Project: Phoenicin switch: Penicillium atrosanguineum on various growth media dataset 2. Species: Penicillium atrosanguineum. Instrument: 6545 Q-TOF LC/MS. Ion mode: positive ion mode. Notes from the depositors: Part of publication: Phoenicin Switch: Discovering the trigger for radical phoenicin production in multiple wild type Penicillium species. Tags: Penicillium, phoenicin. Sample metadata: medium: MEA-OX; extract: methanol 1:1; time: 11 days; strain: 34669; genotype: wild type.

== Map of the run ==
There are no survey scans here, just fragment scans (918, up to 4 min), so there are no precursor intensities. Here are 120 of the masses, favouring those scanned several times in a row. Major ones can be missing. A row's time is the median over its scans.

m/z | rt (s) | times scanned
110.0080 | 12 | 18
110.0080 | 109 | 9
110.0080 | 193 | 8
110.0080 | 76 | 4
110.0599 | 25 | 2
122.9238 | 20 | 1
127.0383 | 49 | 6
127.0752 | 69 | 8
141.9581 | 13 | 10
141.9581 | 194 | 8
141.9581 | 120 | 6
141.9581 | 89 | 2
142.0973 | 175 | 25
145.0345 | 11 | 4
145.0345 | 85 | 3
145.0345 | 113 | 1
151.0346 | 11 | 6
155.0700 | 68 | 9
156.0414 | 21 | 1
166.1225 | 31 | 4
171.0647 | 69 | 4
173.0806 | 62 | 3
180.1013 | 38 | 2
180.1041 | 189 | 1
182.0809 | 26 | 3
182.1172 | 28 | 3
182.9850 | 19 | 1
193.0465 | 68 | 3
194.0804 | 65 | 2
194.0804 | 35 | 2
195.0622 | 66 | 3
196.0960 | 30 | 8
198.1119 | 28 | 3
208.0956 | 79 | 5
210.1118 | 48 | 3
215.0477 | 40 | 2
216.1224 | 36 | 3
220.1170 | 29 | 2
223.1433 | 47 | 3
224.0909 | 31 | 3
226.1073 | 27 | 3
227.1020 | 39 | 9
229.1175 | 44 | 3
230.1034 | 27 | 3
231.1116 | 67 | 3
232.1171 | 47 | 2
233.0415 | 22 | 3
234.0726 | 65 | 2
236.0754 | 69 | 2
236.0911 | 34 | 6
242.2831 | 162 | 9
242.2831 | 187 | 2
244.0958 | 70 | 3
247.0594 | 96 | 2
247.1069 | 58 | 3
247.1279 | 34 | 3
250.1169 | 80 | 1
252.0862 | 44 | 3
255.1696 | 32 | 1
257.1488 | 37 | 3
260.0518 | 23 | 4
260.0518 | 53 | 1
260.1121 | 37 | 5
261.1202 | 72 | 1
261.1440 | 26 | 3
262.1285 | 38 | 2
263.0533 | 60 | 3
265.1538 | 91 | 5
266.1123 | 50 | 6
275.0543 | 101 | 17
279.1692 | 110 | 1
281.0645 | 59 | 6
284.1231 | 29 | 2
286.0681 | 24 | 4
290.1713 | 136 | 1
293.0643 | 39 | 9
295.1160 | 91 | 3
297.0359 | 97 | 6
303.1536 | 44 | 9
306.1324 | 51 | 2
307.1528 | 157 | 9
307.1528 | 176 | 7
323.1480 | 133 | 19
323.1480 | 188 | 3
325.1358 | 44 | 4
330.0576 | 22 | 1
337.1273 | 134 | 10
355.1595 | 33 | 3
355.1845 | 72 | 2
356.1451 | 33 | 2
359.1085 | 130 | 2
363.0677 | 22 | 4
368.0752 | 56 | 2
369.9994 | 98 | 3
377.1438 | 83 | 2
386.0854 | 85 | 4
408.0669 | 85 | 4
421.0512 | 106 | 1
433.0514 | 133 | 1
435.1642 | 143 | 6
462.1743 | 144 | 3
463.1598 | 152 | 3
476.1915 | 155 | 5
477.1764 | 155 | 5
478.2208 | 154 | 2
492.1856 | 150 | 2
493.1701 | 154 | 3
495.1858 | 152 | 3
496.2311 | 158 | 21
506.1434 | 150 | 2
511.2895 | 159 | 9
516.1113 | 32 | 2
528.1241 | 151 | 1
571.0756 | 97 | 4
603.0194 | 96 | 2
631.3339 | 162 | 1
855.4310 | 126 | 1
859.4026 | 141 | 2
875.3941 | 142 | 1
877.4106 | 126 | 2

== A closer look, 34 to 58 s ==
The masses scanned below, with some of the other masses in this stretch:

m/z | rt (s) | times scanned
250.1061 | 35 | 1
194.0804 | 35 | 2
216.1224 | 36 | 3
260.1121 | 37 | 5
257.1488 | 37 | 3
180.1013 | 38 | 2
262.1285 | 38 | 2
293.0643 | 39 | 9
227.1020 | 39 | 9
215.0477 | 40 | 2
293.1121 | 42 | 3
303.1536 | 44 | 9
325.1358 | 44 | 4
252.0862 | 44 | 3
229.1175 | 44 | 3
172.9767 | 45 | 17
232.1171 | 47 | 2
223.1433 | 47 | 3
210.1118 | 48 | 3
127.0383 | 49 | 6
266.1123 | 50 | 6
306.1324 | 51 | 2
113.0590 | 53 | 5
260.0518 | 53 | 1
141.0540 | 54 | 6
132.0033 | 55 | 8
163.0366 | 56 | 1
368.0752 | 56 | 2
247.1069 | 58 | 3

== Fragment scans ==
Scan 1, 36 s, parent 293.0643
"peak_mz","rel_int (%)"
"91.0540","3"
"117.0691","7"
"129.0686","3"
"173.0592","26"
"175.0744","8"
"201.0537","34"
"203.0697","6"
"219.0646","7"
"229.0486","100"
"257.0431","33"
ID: Likely formula C14H12O7 ([M+H]+, ion C14H13O7+). Estimated probability 0.96.
Peak assignments:
- 117.0691 = C9H9+ loss of C5H4O7
- 173.0592 = C11H9O2+ loss of C3H4O5
- 175.0744 = C11H11O2+ loss of C3H2O5
- 201.0537 = C12H9O3+ loss of C2H4O4
- 203.0697 = C12H11O3+ loss of C2H2O4
- 219.0646 = C12H11O4+ loss of C2H2O3
- 229.0486 = C13H9O4+ loss of CH2O2 + H2O
- 257.0431 = C14H9O5+ loss of 2 H2O

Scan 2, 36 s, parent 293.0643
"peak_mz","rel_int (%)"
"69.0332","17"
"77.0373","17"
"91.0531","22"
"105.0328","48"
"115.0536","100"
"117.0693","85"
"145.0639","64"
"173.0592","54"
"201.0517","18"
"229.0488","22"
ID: Likely formula C14H12O7 ([M+H]+, ion C14H13O7+). Estimated probability 0.95.
Peak assignments:
- 69.0332 = C4H5O+
- 77.0373 = C6H5+
- 91.0531 = C7H7+
- 105.0328 = C7H5O+ loss of C7H8O6
- 115.0536 = C9H7+ loss of C5H6O7
- 117.0693 = C9H9+ loss of C5H4O7
- 145.0639 = C10H9O+ loss of C4H4O6
- 173.0592 = C11H9O2+ loss of C3H4O5
- 201.0517 = C12H9O3+ loss of C2H4O4
- 229.0488 = C13H9O4+ loss of CH2O2 + H2O

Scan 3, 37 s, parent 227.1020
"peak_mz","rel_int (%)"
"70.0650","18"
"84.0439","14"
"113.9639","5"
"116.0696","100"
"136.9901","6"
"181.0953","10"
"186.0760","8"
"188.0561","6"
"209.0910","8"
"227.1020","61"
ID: Level 3: C10H14N2O4 | [M+H]+ | PyroGlu-Pro or isomer | O=C1CCC(C(=O)N2CCCC2C(=O)O)N1. Compound class: Organic acids and derivatives > Carboxylic acids and derivatives.
Peak assignments:
- 70.0650 = C4H8N+ loss of C6H7NO4
- 84.0439 = C4H6NO+ loss of C6H9NO3
- 116.0696 = C5H10NO2+ loss of C5H5NO2
- 181.0953 = C9H13N2O2+ loss of CH2O2
- 209.0910 = C10H13N2O3+ loss of H2O
- 227.1020 = C10H15N2O4+ (precursor)

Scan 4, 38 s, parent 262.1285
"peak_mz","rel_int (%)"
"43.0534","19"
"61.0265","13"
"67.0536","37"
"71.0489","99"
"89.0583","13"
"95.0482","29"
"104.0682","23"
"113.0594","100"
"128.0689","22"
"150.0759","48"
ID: Likely formula C11H19NO6 ([M+H]+, ion C11H20NO6+). Estimated probability 0.94.
Peak assignments:
- 43.0534 = C3H7+
- 61.0265 = C2H5O2+
- 67.0536 = C5H7+ loss of C6H13NO6
- 71.0489 = C4H7O+ loss of C7H13NO5
- 89.0583 = C4H9O2+ loss of C7H11NO4
- 95.0482 = C6H7O+ loss of C5H13NO5
- 113.0594 = C6H9O2+ loss of C5H11NO4
- 128.0689 = C6H10NO2+ loss of C5H10O4
- 150.0759 = C5H12NO4+ loss of C6H8O2
Candidates for C11H19NO6 [M+H]+, with the chance of each:
- 0.16 CC(=CC(=O)N(O)CCCC(O)C(=O)O)CCO (in silico)
- 0.84 not listed

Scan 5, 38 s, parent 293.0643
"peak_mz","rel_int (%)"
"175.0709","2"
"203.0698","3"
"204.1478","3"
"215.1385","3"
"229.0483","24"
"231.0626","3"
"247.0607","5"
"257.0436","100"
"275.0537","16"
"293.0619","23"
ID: Likely formula C14H12O7 ([M+H]+, ion C14H13O7+). Estimated probability 0.98.
Peak assignments:
- 229.0483 = C13H9O4+ loss of CH2O2 + H2O
- 247.0607 = C13H11O5+ loss of CH2O2
- 257.0436 = C14H9O5+ loss of 2 H2O
- 275.0537 = C14H11O6+ loss of H2O
- 293.0619 = C14H13O7+ (precursor)

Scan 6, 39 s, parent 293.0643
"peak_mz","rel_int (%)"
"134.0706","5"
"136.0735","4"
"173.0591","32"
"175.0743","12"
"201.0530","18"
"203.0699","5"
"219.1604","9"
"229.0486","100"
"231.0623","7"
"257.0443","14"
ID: Likely formula C14H12O7 ([M+H]+, ion C14H13O7+). Estimated probability 0.94.
Peak assignments:
- 173.0591 = C11H9O2+ loss of C3H4O5
- 175.0743 = C11H11O2+ loss of C3H2O5
- 201.0530 = C12H9O3+ loss of C2H4O4
- 203.0699 = C12H11O3+ loss of C2H2O4
- 229.0486 = C13H9O4+ loss of CH2O2 + H2O
- 231.0623 = C13H11O4+ loss of CH2O3
- 257.0443 = C14H9O5+ loss of 2 H2O

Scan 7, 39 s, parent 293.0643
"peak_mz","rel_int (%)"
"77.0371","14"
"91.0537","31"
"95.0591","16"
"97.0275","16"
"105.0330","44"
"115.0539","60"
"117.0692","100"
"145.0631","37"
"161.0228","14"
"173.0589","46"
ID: Likely formula C14H12O7 ([M+H]+, ion C14H13O7+). Estimated probability 0.94.
Peak assignments:
- 77.0371 = C6H5+
- 91.0537 = C7H7+
- 97.0275 = C5H5O2+ loss of C9H8O5
- 105.0330 = C7H5O+ loss of C7H8O6
- 115.0539 = C9H7+ loss of C5H6O7
- 117.0692 = C9H9+ loss of C5H4O7
- 145.0631 = C10H9O+ loss of C4H4O6
- 161.0228 = C9H5O3+ loss of C5H8O4
- 173.0589 = C11H9O2+ loss of C3H4O5

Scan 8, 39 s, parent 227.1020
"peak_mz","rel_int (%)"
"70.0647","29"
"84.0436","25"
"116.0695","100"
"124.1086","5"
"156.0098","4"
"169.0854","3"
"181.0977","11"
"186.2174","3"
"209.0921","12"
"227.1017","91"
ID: PyroGlu-Pro, C10H14N2O4, [M+H]+, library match (level 2). SMILES O=C1CCC(C(=O)N2CCCC2C(=O)O)N1. (Organic acids and derivatives / Carboxylic acids and derivatives).
Peak assignments:
- 70.0647 = C4H8N+ pyrrolinium (proline/pyrrolidine immonium)
- 84.0436 = C4H6NO+ (*C1CCC(=O)N1)
- 116.0695 = C5H10NO2+ loss of C5H5NO2
- 181.0977 = C9H13N2O2+ loss of CH2O2
- 209.0921 = C10H13N2O3+ loss of H2O
- 227.1017 = C10H15N2O4+ (precursor)

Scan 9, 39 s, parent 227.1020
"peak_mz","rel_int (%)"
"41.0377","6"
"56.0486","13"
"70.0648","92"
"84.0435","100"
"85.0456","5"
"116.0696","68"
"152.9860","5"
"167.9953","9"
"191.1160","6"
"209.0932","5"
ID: Formula C10H14N2O4, ion [M+H]+. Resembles PyroGlu-Pro (O=C1CCC(C(=O)N2CCCC2C(=O)O)N1) but not peak for peak; possibly an isomer. Compound class: Organic acids and derivatives / Carboxylic acids and derivatives.
Peak assignments:
- 56.0486 = C3H6N+ loss of C7H9NO4
- 70.0648 = C4H8N+ loss of C6H7NO4
- 84.0435 = C4H6NO+ loss of C6H9NO3
- 116.0696 = C5H10NO2+ loss of C5H5NO2
- 209.0932 = C10H13N2O3+ loss of H2O

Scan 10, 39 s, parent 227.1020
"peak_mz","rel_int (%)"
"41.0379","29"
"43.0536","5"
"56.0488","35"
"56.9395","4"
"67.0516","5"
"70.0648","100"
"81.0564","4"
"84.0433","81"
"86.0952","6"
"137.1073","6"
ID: Likely formula C10H14N2O4 ([M+H]+, ion C10H15N2O4+). Estimated probability 0.92. Likely class: Carboxylic acids and derivatives.
Peak assignments:
- 41.0379 = C3H5+ loss of C7H10N2O4
- 43.0536 = C3H7+ loss of C7H8N2O4
- 56.0488 = C3H6N+ loss of C7H9NO4
- 70.0648 = C4H8N+ loss of C6H7NO4
- 84.0433 = C4H6NO+ loss of C6H9NO3
- 86.0952 = C5H12N+ loss of C5H3NO4
- 137.1073 = C8H13N2+ loss of C2H2O4
Candidates for C10H14N2O4 [M+H]+, with the chance of each:
- 0.42 Cyclo(Pro-Glu), O=C(O)CCC1NC(=O)C2CCCN2C1=O
- 0.58 not listed

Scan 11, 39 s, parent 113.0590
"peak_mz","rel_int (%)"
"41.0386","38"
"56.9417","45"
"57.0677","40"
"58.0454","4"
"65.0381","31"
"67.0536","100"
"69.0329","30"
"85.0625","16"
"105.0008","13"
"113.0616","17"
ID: Likely formula C6H8O2 ([M+H]+, ion C6H9O2+). Estimated probability 0.96.
Peak assignments:
- 41.0386 = C3H5+ loss of C3H4O2
- 65.0381 = C5H5+ loss of CH4O2
- 67.0536 = C5H7+ loss of CH2O2
- 69.0329 = C4H5O+ loss of C2H4O
Candidates for C6H8O2 [M+H]+, with the chance of each:
- 0.34 1,2-Cyclohexanedione, O=C1CCCCC1=O
- 0.12 3,4-dimethyl-3H-furan-2-one, CC1=COC(=O)C1C
- 0.07 3,3-dimethylcyclobutane-1,2-dione, CC1(C)CC(=O)C1=O
- 0.03 3-oxabicyclo[3.1.1]heptan-2-one, O=C1OCC2CC1C2
- 0.44 not listed

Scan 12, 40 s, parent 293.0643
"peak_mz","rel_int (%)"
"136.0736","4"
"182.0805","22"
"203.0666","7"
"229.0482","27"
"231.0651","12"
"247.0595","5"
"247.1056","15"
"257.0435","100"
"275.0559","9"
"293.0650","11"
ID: Likely formula C14H12O7 ([M+H]+, ion C14H13O7+). Estimated probability 0.95.
Peak assignments:
- 229.0482 = C13H9O4+ loss of CH2O2 + H2O
- 231.0651 = C13H11O4+ loss of CH2O3
- 247.0595 = C13H11O5+ loss of CH2O2
- 257.0435 = C14H9O5+ loss of 2 H2O
- 275.0559 = C14H11O6+ loss of H2O
- 293.0650 = C14H13O7+ (precursor)

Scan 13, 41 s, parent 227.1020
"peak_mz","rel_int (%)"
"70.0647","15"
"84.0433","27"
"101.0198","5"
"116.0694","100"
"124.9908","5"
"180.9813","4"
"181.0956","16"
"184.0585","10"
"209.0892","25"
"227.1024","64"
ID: C10H14N2O4, [M+H]+: PyroGlu-Pro or an isomer (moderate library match). O=C1CCC(C(=O)N2CCCC2C(=O)O)N1.
Peak assignments:
- 70.0647 = C4H8N+ loss of C6H7NO4
- 84.0433 = C4H6NO+ loss of C6H9NO3
- 116.0694 = C5H10NO2+ loss of C5H5NO2
- 181.0956 = C9H13N2O2+ loss of CH2O2
- 209.0892 = C10H13N2O3+ loss of H2O
- 227.1024 = C10H15N2O4+ (precursor)

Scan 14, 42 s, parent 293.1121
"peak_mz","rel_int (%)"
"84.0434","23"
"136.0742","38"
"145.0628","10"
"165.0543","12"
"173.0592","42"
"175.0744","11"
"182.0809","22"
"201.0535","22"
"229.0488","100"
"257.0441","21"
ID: Formula only (level 4): C14H16N2O5, [M+H]+.
Peak assignments:
- 84.0434 = C4H6NO+
- 136.0742 = C8H10NO+ loss of C6H7NO4
- 145.0628 = C10H9O+ loss of C4H8N2O4
- 165.0543 = C9H9O3+ loss of C5H8N2O2
- 173.0592 = C11H9O2+ loss of C3H8N2O3
- 175.0744 = C11H11O2+ loss of C3H6N2O3
- 182.0809 = C9H12NO3+ loss of C5H5NO2
- 201.0535 = C12H9O3+ loss of C2H8N2O2
- 229.0488 = C13H9O4+

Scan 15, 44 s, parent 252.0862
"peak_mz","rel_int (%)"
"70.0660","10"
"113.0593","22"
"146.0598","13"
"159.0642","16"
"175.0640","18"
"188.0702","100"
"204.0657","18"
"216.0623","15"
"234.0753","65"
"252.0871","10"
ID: Likely formula C12H13NO5 ([M+H]+, ion C12H14NO5+). Estimated probability 0.79.
Peak assignments:
- 70.0660 = C4H8N+ loss of C8H6O5
- 113.0593 = C6H9O2+ loss of C6H5NO3
- 146.0598 = C9H8NO+ loss of C3H6O4
- 159.0642 = C7H11O4+ loss of C5H3NO
- 188.0702 = C11H10NO2+ loss of CH2O2 + H2O
- 204.0657 = C11H10NO3+ loss of CH4O2
- 216.0623 = C12H10NO3+ loss of 2 H2O
- 234.0753 = C12H12NO4+ loss of H2O
- 252.0871 = C12H14NO5+ (precursor)

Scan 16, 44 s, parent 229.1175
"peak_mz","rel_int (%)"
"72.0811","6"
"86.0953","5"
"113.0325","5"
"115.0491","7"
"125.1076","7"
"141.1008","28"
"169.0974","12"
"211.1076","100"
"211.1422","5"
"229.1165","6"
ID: Likely formula C10H16N2O4 ([M+H]+, ion C10H17N2O4+). Estimated probability 0.97. Likely class: Carboxylic acids and derivatives.
Peak assignments:
- 72.0811 = C4H10N+ loss of C6H7NO4
- 86.0953 = C5H12N+ loss of C5H5NO4
- 113.0325 = C4H5N2O2+ loss of C6H12O2
- 115.0491 = C4H7N2O2+ loss of C6H10O2
- 125.1076 = C7H13N2+ loss of C3H4O4
- 141.1008 = C7H13N2O+ loss of C3H4O3
- 169.0974 = C8H13N2O2+ loss of C2H4O2
- 211.1076 = C10H15N2O3+ loss of H2O
- 229.1165 = C10H17N2O4+ (precursor)
Candidates for C10H16N2O4 [M+H]+, with the chance of each:
- 0.21 CC(C)CC1NC(=O)C(CC(=O)O)NC1=O
- 0.04 2-(5-butan-2-yl-3,6-dioxopiperazin-2-yl)acetic acid, CCC(C)C1NC(=O)C(CC(=O)O)NC1=O (in silico)
- 0.75 not listed

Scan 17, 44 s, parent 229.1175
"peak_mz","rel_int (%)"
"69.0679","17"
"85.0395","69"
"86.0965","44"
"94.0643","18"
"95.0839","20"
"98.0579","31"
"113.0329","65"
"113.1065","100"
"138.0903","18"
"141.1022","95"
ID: Likely formula C10H16N2O4 ([M+H]+, ion C10H17N2O4+). Estimated probability 0.92. Likely class: Carboxylic acids and derivatives.
Peak assignments:
- 69.0679 = C5H9+ loss of C5H8N2O4
- 85.0395 = C3H5N2O+ loss of C7H12O3
- 86.0965 = C5H12N+ loss of C5H5NO4
- 94.0643 = C6H8N+ loss of C4H9NO4
- 95.0839 = C7H11+ loss of C3H6N2O4
- 98.0579 = C5H8NO+ loss of C5H9NO3
- 113.0329 = C4H5N2O2+ loss of C6H12O2
- 113.1065 = C6H13N2+ loss of C4H4O4
- 138.0903 = C8H12NO+ loss of C2H5NO3
- 141.1022 = C7H13N2O+ loss of C3H4O3
Candidates for C10H16N2O4 [M+H]+, with the chance of each:
- 0.10 2-(5-butan-2-yl-3,6-dioxopiperazin-2-yl)acetic acid, CCC(C)C1NC(=O)C(CC(=O)O)NC1=O (in silico)
- 0.09 CC(C)CC1NC(=O)C(CC(=O)O)NC1=O
- 0.81 not listed

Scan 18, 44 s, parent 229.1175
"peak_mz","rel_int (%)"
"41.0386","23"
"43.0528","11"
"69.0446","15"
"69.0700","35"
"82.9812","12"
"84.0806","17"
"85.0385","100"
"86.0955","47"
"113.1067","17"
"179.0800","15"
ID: Likely formula C10H16N2O4 ([M+H]+, ion C10H17N2O4+). Estimated probability 0.93. Likely class: Carboxylic acids and derivatives.
Peak assignments:
- 41.0386 = C3H5+ loss of C7H12N2O4
- 43.0528 = C3H7+ loss of C7H10N2O4
- 69.0446 = C3H5N2+ loss of C7H12O4
- 69.0700 = C5H9+ loss of C5H8N2O4
- 84.0806 = C5H10N+ loss of C5H7NO4
- 85.0385 = C3H5N2O+ loss of C7H12O3
- 86.0955 = C5H12N+ loss of C5H5NO4
- 113.1067 = C6H13N2+ loss of C4H4O4
- 179.0800 = C9H11N2O2+
Candidates for C10H16N2O4 [M+H]+, with the chance of each:
- 0.14 CC(C)CC1NC(=O)C(CC(=O)O)NC1=O
- 0.86 not listed

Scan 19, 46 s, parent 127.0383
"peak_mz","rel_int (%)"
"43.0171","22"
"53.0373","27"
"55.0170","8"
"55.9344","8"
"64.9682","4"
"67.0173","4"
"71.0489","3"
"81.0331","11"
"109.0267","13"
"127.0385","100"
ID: Ion formula C6H7O3+; adduct and structure open. Estimated probability 1.00. Likely class: Pyrans.
Peak assignments:
- 43.0171 = C2H3O+ loss of C4H4O2
- 53.0373 = C4H5+ loss of C2H2O3
- 55.0170 = C3H3O+ loss of C3H4O2
- 67.0173 = C4H3O+ loss of C2H4O2
- 71.0489 = C4H7O+ loss of C2O2
- 81.0331 = C5H5O+ loss of CH2O2
- 109.0267 = C6H5O2+ loss of H2O
- 127.0385 = C6H7O3+ (precursor)

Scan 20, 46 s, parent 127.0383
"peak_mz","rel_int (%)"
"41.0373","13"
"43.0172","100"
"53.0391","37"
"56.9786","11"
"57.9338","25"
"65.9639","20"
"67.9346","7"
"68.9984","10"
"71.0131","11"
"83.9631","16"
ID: Ion formula C6H7O3+; adduct and structure open. Estimated probability 0.94.
Peak assignments:
- 41.0373 = C3H5+ loss of C3H2O3
- 43.0172 = C2H3O+ loss of C4H4O2
- 53.0391 = C4H5+ loss of C2H2O3
- 68.9984 = C3HO2+ loss of C3H6O
- 71.0131 = C3H3O2+ loss of C3H4O

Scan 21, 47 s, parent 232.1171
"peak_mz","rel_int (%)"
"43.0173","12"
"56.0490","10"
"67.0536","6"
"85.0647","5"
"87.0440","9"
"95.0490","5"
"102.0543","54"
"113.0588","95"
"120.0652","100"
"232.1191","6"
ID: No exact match. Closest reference: Thr-C5:0, CCCCC(=O)NC(C(=O)O)C(C)O ([M+H]+ 204.1230), shifted by +27.9949 (+CO). Ion C10H18NO5+, neutral C10H17NO5. The link is tentative.
Peak assignments:
- 56.0490 = C3H6N+ loss of C7H12O5
- 85.0647 = C5H9O+ loss of C5H9NO4
- 87.0440 = C4H7O2+ loss of C6H11NO3
- 102.0543 = C4H8NO2+ loss of C6H10O3
- 113.0588 = C6H9O2+ loss of C4H9NO3
- 120.0652 = C4H10NO3+ loss of C6H8O2
- 232.1191 = C10H18NO5+ (precursor)

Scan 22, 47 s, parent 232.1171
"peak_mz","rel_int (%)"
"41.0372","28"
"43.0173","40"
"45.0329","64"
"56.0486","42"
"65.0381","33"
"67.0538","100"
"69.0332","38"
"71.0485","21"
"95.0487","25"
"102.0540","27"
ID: Likely formula C10H17NO5 ([M+H]+, ion C10H18NO5+). Estimated probability 0.93.
Peak assignments:
- 41.0372 = C3H5+ loss of C7H13NO5
- 43.0173 = C2H3O+ loss of C8H15NO4
- 45.0329 = C2H5O+ loss of C8H13NO4
- 56.0486 = C3H6N+ loss of C7H12O5
- 65.0381 = C5H5+ loss of C5H13NO5
- 67.0538 = C5H7+ loss of C5H11NO5
- 69.0332 = C4H5O+ loss of C6H13NO4
- 71.0485 = C4H7O+ loss of C6H11NO4
- 95.0487 = C6H7O+ loss of C4H11NO4
- 102.0540 = C4H8NO2+ loss of C6H10O3
Candidates for C10H17NO5 [M+H]+, with the chance of each:
- 0.15 CC(=CC(=O)N(O)CCCC(=O)O)CCO (in silico)
- 0.85 not listed

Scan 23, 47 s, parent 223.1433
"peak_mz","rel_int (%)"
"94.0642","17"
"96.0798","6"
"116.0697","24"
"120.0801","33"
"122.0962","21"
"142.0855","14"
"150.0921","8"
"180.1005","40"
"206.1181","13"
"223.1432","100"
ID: Ion formula C12H19N2O2+; adduct and structure open. Estimated probability 0.99.
Peak assignments:
- 94.0642 = C6H8N+ loss of C6H11NO2
- 96.0798 = C6H10N+ loss of C6H9NO2
- 116.0697 = C5H10NO2+ loss of C7H9N
- 120.0801 = C8H10N+ loss of C4H9NO2
- 122.0962 = C8H12N+ loss of C4H7NO2
- 142.0855 = C7H12NO2+ loss of C5H7N
- 150.0921 = C9H12NO+ loss of C3H7NO
- 180.1005 = C10H14NO2+ loss of C2H5N
- 206.1181 = C12H16NO2+ loss of NH3
- 223.1432 = C12H19N2O2+ (precursor)

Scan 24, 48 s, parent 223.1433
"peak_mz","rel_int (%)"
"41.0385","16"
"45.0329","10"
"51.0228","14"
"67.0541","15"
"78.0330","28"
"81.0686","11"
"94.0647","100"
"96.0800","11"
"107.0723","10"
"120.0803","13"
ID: Ion formula C12H19N2O2+; adduct and structure open. Estimated probability 0.99.
Peak assignments:
- 41.0385 = C3H5+ loss of C9H14N2O2
- 45.0329 = C2H5O+ loss of C10H14N2O
- 51.0228 = C4H3+ loss of C8H16N2O2
- 67.0541 = C5H7+ loss of C7H12N2O2
- 78.0330 = C5H4N+ loss of C7H15NO2
- 81.0686 = C6H9+ loss of C6H10N2O2
- 94.0647 = C6H8N+ loss of C6H11NO2
- 96.0800 = C6H10N+ loss of C6H9NO2
- 120.0803 = C8H10N+ loss of C4H9NO2

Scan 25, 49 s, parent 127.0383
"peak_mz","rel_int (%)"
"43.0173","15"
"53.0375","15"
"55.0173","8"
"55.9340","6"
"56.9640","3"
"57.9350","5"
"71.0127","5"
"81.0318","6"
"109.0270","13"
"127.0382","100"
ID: Ion formula C6H7O3+; adduct and structure open. Estimated probability 1.00. Likely class: Pyrans.
Peak assignments:
- 43.0173 = C2H3O+ loss of C4H4O2
- 53.0375 = C4H5+ loss of C2H2O3
- 55.0173 = C3H3O+ loss of C3H4O2
- 71.0127 = C3H3O2+ loss of C3H4O
- 81.0318 = C5H5O+ loss of CH2O2
- 109.0270 = C6H5O2+ loss of H2O

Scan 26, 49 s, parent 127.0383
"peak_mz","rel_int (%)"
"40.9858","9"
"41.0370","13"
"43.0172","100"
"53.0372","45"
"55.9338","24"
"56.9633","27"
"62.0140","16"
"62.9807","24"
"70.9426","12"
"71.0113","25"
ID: Ion formula C6H7O3+; adduct and structure open. Estimated probability 0.93.
Peak assignments:
- 41.0370 = C3H5+ loss of C3H2O3
- 43.0172 = C2H3O+ loss of C4H4O2
- 53.0372 = C4H5+ loss of C2H2O3
- 71.0113 = C3H3O2+ loss of C3H4O

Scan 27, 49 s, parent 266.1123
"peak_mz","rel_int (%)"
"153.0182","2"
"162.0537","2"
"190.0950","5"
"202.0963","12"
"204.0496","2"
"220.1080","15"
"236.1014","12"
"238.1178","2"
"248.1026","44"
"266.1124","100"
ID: Likely formula C12H15N3O4 ([M+H]+, ion C12H16N3O4+). Estimated probability 0.76.
Peak assignments:
- 153.0182 = C7H5O4+ loss of C5H11N3
- 162.0537 = C9H8NO2+ loss of C3H8N2O2
- 202.0963 = C11H12N3O+ loss of CH2O2 + H2O
- 220.1080 = C11H14N3O2+ loss of CH2O2
- 236.1014 = C11H14N3O3+ loss of CH2O
- 248.1026 = C12H14N3O3+ loss of H2O
- 266.1124 = C12H16N3O4+ (precursor)

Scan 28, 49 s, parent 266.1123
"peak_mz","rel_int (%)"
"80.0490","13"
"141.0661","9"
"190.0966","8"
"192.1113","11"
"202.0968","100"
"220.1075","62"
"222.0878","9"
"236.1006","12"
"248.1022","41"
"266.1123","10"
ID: Likely formula C12H15N3O4 ([M+H]+, ion C12H16N3O4+). Estimated probability 0.96. Likely class: Carboxylic acids and derivatives.
Peak assignments:
- 80.0490 = C5H6N+ loss of C7H10N2O4
- 141.0661 = C6H9N2O2+ loss of C6H7NO2
- 190.0966 = C10H12N3O+ loss of C2H4O3
- 192.1113 = C10H14N3O+ loss of C2H2O3
- 202.0968 = C11H12N3O+ loss of CH2O2 + H2O
- 220.1075 = C11H14N3O2+ loss of CH2O2
- 222.0878 = C10H12N3O3+ loss of C2H4O
- 236.1006 = C11H14N3O3+ loss of CH2O
- 248.1022 = C12H14N3O3+ loss of H2O
- 266.1123 = C12H16N3O4+ (precursor)

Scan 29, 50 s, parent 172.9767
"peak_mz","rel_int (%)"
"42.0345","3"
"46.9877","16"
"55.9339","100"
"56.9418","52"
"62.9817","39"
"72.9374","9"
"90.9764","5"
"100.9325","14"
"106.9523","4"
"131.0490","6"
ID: Likely inorganic or metal-containing ion. Estimated probability 0.80.

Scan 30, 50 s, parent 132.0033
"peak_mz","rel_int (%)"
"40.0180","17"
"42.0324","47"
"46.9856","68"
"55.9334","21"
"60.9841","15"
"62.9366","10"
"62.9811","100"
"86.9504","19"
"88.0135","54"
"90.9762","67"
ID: Likely inorganic or metal-containing ion. Estimated probability 0.80.

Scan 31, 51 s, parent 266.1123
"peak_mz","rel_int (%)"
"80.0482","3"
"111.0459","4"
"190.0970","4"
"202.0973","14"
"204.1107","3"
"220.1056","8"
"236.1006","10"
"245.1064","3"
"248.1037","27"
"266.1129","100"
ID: Likely formula C12H15N3O4 ([M+H]+, ion C12H16N3O4+). Estimated probability 0.74.
Peak assignments:
- 80.0482 = C5H6N+ loss of C7H10N2O4
- 190.0970 = C10H12N3O+ loss of C2H4O3
- 202.0973 = C11H12N3O+ loss of CH2O2 + H2O
- 204.1107 = C11H14N3O+ loss of CH2O3
- 220.1056 = C11H14N3O2+ loss of CH2O2
- 236.1006 = C11H14N3O3+ loss of CH2O
- 248.1037 = C12H14N3O3+ loss of H2O
- 266.1129 = C12H16N3O4+ (precursor)

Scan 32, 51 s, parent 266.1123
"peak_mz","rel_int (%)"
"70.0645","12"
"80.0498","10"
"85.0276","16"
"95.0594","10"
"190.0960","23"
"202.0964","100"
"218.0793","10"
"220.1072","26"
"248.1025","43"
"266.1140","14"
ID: Likely formula C12H15N3O4 ([M+H]+, ion C12H16N3O4+). Estimated probability 0.92. Likely class: Carboxylic acids and derivatives.
Peak assignments:
- 70.0645 = C4H8N+ loss of C8H8N2O4
- 80.0498 = C5H6N+ loss of C7H10N2O4
- 85.0276 = C4H5O2+ loss of C8H11N3O2
- 95.0594 = C5H7N2+ loss of C7H9NO4
- 190.0960 = C10H12N3O+ loss of C2H4O3
- 202.0964 = C11H12N3O+ loss of CH2O2 + H2O
- 220.1072 = C11H14N3O2+ loss of CH2O2
- 248.1025 = C12H14N3O3+ loss of H2O
- 266.1140 = C12H16N3O4+ (precursor)

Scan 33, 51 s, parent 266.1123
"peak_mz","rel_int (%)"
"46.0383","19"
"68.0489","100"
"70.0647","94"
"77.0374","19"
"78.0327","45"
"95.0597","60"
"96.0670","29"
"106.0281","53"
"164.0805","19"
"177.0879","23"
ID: Likely formula C12H15N3O4 ([M+H]+, ion C12H16N3O4+). Estimated probability 0.87.
Peak assignments:
- 68.0489 = C4H6N+ loss of C8H10N2O4
- 70.0647 = C4H8N+ loss of C8H8N2O4
- 77.0374 = C6H5+ loss of C6H11N3O4
- 78.0327 = C5H4N+ loss of C7H12N2O4
- 95.0597 = C5H7N2+ loss of C7H9NO4
- 106.0281 = C6H4NO+ loss of C6H12N2O3
- 164.0805 = C8H10N3O+ loss of C4H6O3
- 177.0879 = C6H13N2O4+ loss of C6H3N
Candidates for C12H15N3O4 [M+H]+, with the chance of each:
- 0.10 CC#Cc1cn(C2CC(O)C(CO)O2)c(=O)nc1N
- 0.90 not listed

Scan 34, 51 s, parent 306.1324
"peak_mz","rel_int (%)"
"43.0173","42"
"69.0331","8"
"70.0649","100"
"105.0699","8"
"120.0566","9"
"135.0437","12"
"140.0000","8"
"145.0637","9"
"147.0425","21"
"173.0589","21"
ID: Likely formula C16H19NO5 ([M+H]+, ion C16H20NO5+). Estimated probability 0.84.
Peak assignments:
- 43.0173 = C2H3O+
- 69.0331 = C4H5O+
- 70.0649 = C4H8N+
- 105.0699 = C8H9+
- 135.0437 = C8H7O2+ loss of C8H13NO3
- 145.0637 = C10H9O+ loss of C6H11NO4
- 147.0425 = C9H7O2+ loss of C7H13NO3
- 173.0589 = C11H9O2+ loss of C5H11NO3
Candidates for C16H19NO5 [M+H]+, with the chance of each:
- 0.30 Rohitukine, Cc1cc(=O)c2c(O)cc(O)c(C3CCN(C)CC3O)c2o1
- 0.09 Cc1ccc(C(c2oc(C)cc(=O)c2O)N2CCOCC2)o1 (in silico)
- 0.61 not listed

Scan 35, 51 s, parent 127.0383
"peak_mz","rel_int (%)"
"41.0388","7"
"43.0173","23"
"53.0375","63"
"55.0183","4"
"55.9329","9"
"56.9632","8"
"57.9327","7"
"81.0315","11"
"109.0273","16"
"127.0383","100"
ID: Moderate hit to Maltol, Cc1occc(=O)c1O; C6H6O3 as [M+H]+. The formula is firmer than the structure. Class: Organoheterocyclic compounds / Pyrans.
Peak assignments:
- 41.0388 = C3H5+ loss of C3H2O3
- 43.0173 = C2H3O+ loss of C4H4O2
- 53.0375 = C4H5+ loss of C2H2O3
- 55.0183 = C3H3O+ loss of C3H4O2
- 81.0315 = C5H5O+ loss of CH2O2
- 109.0273 = C6H5O2+ loss of H2O
- 127.0383 = C6H7O3+ (precursor)

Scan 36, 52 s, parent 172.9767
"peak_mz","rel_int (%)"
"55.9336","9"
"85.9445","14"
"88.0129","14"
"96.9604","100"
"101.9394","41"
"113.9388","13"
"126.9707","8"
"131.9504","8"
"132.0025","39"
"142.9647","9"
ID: Likely inorganic or metal-containing ion. Estimated probability 0.80.

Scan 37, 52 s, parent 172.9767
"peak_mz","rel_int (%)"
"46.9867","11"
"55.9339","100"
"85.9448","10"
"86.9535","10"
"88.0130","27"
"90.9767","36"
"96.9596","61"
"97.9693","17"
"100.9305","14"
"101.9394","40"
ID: Likely inorganic or metal-containing ion. Estimated probability 0.80.

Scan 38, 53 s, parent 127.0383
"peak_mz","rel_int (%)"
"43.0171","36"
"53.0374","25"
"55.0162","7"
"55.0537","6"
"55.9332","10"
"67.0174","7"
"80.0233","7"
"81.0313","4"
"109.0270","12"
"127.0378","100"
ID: Ion formula C6H7O3+; adduct and structure open. Estimated probability 1.00. Likely class: Pyrans.
Peak assignments:
- 43.0171 = C2H3O+ loss of C4H4O2
- 53.0374 = C4H5+ loss of C2H2O3
- 55.0162 = C3H3O+ loss of C3H4O2
- 55.0537 = C4H7+ loss of C2O3
- 67.0174 = C4H3O+ loss of C2H4O2
- 109.0270 = C6H5O2+ loss of H2O
- 127.0378 = C6H7O3+ (precursor)

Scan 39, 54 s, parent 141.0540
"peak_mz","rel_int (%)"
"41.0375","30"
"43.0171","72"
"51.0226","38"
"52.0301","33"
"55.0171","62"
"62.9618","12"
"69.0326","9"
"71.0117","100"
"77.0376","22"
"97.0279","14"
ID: Likely formula C7H8O3 ([M+H]+, ion C7H9O3+). Estimated probability 0.98.
Peak assignments:
- 41.0375 = C3H5+ loss of C4H4O3
- 43.0171 = C2H3O+ loss of C5H6O2
- 51.0226 = C4H3+ loss of C3H6O3
- 55.0171 = C3H3O+ loss of C4H6O2
- 69.0326 = C4H5O+ loss of C3H4O2
- 71.0117 = C3H3O2+ loss of C4H6O
- 77.0376 = C6H5+ loss of CH2O2 + H2O
- 97.0279 = C5H5O2+ loss of C2H4O
Candidates for C7H8O3 [M+H]+, with the chance of each:
- 0.46 Ethyl maltol, CCc1occc(=O)c1O
- 0.06 2-methyl-2,3-dihydrofuro[2,3-b][1,4]dioxine, CC1COc2occc2O1
- 0.03 COc1occc(=O)c1C (in silico)
- 0.45 not listed

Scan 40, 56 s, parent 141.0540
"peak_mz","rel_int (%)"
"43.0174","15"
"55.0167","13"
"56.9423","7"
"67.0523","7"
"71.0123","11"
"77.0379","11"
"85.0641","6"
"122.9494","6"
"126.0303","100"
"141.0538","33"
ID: Likely formula C7H8O3 ([M+H]+, ion C7H9O3+). Estimated probability 0.96.
Peak assignments:
- 43.0174 = C2H3O+ loss of C5H6O2
- 55.0167 = C3H3O+ loss of C4H6O2
- 67.0523 = C5H7+ loss of C2H2O3
- 71.0123 = C3H3O2+ loss of C4H6O
- 77.0379 = C6H5+ loss of CH2O2 + H2O
- 85.0641 = C5H9O+ loss of C2O2
- 141.0538 = C7H9O3+ (precursor)
Candidates for C7H8O3 [M+H]+, with the chance of each:
- 0.21 Ethyl maltol, CCc1occc(=O)c1O
- 0.79 not listed

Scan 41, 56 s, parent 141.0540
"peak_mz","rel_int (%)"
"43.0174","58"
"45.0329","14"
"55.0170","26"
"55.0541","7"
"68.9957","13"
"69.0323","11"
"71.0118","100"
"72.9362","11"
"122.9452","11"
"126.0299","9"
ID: Likely formula C7H8O3 ([M+H]+, ion C7H9O3+). Estimated probability 0.94.
Peak assignments:
- 43.0174 = C2H3O+ loss of C5H6O2
- 45.0329 = C2H5O+ loss of C5H4O2
- 55.0170 = C3H3O+ loss of C4H6O2
- 55.0541 = C4H7+ loss of C3H2O3
- 68.9957 = C3HO2+ loss of C4H8O
- 69.0323 = C4H5O+ loss of C3H4O2
- 71.0118 = C3H3O2+ loss of C4H6O
Candidates for C7H8O3 [M+H]+, with the chance of each:
- 0.21 Ethyl maltol, CCc1occc(=O)c1O
- 0.79 not listed

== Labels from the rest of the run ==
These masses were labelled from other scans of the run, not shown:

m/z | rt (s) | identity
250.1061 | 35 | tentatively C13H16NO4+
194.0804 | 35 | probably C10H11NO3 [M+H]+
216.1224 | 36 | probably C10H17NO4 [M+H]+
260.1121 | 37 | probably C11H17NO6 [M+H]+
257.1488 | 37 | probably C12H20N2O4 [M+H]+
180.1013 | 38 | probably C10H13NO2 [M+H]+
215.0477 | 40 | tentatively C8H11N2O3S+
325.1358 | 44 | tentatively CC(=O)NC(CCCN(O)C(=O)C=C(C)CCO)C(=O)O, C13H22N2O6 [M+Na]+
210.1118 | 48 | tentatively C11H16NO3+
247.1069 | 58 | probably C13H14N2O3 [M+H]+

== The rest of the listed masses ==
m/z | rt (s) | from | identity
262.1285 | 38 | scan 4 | probably C11H19NO6 [M+H]+
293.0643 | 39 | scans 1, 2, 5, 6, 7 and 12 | probably C14H12O7 [M+H]+
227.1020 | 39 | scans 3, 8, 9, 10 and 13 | putatively PyroGlu-Pro, C10H14N2O4 [M+H]+
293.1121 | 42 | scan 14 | probably C14H16N2O5 [M+H]+
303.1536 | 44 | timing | probably [M+H]+ of the molecule that gives 325.1358 (tentatively CC(=O)NC(CCCN(O)C(=O)C=C(C)CCO)C(=O)O)
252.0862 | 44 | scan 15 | probably C12H13NO5 [M+H]+
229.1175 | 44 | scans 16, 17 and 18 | probably C10H16N2O4 [M+H]+
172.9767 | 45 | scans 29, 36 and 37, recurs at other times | probably an inorganic or metal-containing ion (perhaps background, or a peak's tail)
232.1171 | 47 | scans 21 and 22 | probably C10H17NO5 [M+H]+
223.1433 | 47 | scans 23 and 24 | C12H19N2O2+
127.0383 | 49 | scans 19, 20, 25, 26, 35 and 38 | tentatively Maltol or an isomer, C6H6O3 [M+H]+
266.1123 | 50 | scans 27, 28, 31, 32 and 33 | probably C12H15N3O4 [M+H]+
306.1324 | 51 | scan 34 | probably C16H19NO5 [M+H]+
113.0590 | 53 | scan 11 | probably C6H8O2 [M+H]+
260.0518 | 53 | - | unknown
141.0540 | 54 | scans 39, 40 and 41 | probably C7H8O3 [M+H]+
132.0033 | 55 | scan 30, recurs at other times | probably an inorganic or metal-containing ion (perhaps background, or a peak's tail)
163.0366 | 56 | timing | probably [M+Na]+ of the molecule that gives 141.0540 (C7H8O3)
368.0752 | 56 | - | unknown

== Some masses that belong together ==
- At 44 s, 2 masses probably come from one molecule, tentatively CC(=O)NC(CCCN(O)C(=O)C=C(C)CCO)C(=O)O (C13H22N2O6): 325.1358 [M+Na]+ and 303.1536 [M+H]+.
- At 54 s, 2 masses probably come from one molecule, C7H8O3: 141.0540 [M+H]+ and 163.0366 [M+Na]+.